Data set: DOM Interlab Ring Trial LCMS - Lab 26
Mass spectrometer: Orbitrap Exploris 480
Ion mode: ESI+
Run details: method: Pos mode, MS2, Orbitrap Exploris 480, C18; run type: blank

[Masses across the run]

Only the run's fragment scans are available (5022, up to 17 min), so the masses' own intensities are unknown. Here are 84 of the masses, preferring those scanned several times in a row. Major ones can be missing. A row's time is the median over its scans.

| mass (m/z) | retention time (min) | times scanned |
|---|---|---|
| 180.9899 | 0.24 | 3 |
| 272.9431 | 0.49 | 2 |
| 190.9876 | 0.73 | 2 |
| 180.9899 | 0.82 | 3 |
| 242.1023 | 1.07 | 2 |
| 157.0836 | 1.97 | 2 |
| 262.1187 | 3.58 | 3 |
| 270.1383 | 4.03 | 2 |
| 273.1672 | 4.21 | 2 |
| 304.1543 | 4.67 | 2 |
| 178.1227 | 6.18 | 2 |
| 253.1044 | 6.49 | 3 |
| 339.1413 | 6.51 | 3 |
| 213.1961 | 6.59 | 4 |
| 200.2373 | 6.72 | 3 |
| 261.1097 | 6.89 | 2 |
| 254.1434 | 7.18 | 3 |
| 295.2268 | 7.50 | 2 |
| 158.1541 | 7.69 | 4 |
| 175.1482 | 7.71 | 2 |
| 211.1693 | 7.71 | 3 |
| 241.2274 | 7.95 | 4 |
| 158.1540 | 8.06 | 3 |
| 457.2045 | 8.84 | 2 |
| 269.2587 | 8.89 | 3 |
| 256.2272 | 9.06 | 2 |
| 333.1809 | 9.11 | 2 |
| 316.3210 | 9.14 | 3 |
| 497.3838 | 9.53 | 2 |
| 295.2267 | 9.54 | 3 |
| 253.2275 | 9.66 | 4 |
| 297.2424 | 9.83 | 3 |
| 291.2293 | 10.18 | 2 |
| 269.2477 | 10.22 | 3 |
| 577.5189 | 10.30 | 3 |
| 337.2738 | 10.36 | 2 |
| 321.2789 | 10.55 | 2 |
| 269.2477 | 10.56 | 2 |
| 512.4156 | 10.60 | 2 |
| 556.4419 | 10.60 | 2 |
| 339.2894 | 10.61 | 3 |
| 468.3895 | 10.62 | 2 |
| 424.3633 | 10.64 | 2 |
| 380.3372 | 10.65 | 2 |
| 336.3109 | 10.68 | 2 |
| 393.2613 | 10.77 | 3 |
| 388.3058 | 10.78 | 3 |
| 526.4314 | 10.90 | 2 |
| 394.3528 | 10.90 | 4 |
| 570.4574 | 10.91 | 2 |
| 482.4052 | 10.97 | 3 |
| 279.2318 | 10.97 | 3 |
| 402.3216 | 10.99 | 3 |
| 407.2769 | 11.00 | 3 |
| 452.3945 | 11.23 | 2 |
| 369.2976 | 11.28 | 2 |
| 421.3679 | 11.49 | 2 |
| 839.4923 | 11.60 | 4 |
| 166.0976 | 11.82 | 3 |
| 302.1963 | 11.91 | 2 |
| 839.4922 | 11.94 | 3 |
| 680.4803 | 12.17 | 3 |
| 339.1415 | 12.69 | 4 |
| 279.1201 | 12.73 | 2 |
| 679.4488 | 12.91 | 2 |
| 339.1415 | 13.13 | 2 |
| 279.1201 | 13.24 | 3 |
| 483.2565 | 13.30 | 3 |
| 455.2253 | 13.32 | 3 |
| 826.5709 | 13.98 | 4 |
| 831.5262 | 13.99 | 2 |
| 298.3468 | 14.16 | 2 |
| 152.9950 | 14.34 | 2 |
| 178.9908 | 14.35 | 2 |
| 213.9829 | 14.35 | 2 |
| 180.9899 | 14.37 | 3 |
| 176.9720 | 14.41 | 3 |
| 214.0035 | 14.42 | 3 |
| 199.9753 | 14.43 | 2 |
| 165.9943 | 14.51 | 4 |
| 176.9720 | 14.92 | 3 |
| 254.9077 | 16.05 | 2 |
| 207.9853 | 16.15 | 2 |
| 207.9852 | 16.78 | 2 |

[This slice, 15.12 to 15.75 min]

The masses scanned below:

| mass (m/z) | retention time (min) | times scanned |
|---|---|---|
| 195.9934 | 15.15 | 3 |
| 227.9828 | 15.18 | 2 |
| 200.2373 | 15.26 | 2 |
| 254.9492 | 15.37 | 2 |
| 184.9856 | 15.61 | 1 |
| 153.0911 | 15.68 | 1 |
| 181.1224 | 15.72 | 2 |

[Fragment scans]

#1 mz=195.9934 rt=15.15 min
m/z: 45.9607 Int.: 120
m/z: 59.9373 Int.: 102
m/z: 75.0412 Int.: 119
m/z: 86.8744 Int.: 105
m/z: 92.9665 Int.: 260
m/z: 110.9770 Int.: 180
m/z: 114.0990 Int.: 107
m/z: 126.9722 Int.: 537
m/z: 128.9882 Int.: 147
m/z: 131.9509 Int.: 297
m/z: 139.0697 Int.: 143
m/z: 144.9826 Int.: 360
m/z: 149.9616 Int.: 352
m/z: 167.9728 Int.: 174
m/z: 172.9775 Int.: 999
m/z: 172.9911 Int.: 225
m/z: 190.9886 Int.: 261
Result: Reads as inorganic or metal-containing ion.

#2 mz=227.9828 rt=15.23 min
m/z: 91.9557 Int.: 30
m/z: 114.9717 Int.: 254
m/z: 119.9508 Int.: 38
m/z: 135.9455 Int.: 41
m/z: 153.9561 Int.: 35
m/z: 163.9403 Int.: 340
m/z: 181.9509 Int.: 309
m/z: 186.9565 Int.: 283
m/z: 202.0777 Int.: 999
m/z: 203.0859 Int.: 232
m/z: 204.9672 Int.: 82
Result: Reads as inorganic or metal-containing ion.

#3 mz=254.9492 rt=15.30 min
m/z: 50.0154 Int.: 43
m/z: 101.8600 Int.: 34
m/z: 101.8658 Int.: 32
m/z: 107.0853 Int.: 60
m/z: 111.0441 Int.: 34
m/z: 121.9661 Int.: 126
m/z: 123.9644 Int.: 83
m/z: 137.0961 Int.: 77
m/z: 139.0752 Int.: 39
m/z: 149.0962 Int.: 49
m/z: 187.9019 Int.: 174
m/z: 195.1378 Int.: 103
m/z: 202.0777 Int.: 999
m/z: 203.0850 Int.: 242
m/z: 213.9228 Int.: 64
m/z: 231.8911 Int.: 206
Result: No annotation.

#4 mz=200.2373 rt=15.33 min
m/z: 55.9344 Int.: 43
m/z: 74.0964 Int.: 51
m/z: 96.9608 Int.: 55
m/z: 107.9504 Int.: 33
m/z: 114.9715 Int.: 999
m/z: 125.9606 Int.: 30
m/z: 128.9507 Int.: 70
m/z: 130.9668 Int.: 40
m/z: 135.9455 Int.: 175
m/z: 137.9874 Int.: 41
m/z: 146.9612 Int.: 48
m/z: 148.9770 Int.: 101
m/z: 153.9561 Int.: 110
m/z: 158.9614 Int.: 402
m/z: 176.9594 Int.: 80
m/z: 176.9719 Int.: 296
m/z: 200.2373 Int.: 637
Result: Tentative composition C13H30N+. This spectrum alone may not be enough to confirm it. Some main peaks are unassigned, so the spectrum may be mixed.

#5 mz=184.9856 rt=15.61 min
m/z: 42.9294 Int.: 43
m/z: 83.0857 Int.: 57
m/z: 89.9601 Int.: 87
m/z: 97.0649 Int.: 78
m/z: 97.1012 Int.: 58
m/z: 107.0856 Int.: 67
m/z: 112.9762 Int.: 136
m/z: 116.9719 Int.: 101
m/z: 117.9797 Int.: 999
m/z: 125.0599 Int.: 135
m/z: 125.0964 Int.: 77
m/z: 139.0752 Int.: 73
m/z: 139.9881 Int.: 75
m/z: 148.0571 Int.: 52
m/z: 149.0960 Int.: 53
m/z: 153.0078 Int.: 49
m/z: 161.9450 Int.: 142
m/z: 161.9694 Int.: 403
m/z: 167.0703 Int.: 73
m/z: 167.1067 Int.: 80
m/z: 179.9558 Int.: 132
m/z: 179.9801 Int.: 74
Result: No confident match or formula.

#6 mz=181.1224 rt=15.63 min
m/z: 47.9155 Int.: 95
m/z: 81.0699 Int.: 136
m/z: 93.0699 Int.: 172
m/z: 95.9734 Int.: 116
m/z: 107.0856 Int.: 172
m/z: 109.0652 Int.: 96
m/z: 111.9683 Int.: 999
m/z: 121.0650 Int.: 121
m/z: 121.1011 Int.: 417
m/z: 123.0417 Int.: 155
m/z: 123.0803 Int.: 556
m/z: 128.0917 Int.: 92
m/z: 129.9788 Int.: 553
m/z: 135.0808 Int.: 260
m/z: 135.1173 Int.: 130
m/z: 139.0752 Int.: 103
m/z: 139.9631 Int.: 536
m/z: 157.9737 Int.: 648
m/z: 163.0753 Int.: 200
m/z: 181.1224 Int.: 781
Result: Ion C11H17O2+, likely [M+H]+ of C11H16O2; structure open.

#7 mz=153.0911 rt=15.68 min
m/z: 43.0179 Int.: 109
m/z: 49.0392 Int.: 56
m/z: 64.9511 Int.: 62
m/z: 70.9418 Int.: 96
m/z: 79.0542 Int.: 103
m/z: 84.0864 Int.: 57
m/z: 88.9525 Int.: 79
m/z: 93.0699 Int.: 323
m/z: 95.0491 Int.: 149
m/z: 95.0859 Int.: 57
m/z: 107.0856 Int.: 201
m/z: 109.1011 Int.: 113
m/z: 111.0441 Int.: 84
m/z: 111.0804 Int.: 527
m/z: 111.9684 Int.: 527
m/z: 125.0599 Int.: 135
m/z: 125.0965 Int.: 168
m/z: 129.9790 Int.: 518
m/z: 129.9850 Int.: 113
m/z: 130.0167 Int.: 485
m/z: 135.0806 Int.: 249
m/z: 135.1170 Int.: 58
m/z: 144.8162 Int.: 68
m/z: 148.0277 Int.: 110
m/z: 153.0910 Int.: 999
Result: Ion formula C9H13O2+; adduct and structure open.

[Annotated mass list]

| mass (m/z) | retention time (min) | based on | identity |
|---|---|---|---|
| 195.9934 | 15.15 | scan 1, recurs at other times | probably an inorganic or metal-containing ion (perhaps background, or a peak's tail) |
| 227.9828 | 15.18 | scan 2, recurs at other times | probably an inorganic or metal-containing ion (perhaps background, or a peak's tail) |
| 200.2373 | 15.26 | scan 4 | tentatively C13H30N+ (the spectrum may be mixed) |
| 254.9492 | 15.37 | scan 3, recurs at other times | no label (perhaps background, or a peak's tail) |
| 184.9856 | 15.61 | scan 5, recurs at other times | no label (perhaps background, or a peak's tail) |
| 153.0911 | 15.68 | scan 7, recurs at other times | probably C9H13O2+ (perhaps background, or a peak's tail) |
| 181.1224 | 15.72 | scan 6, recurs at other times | probably C11H16O2 [M+H]+ (perhaps background, or a peak's tail) |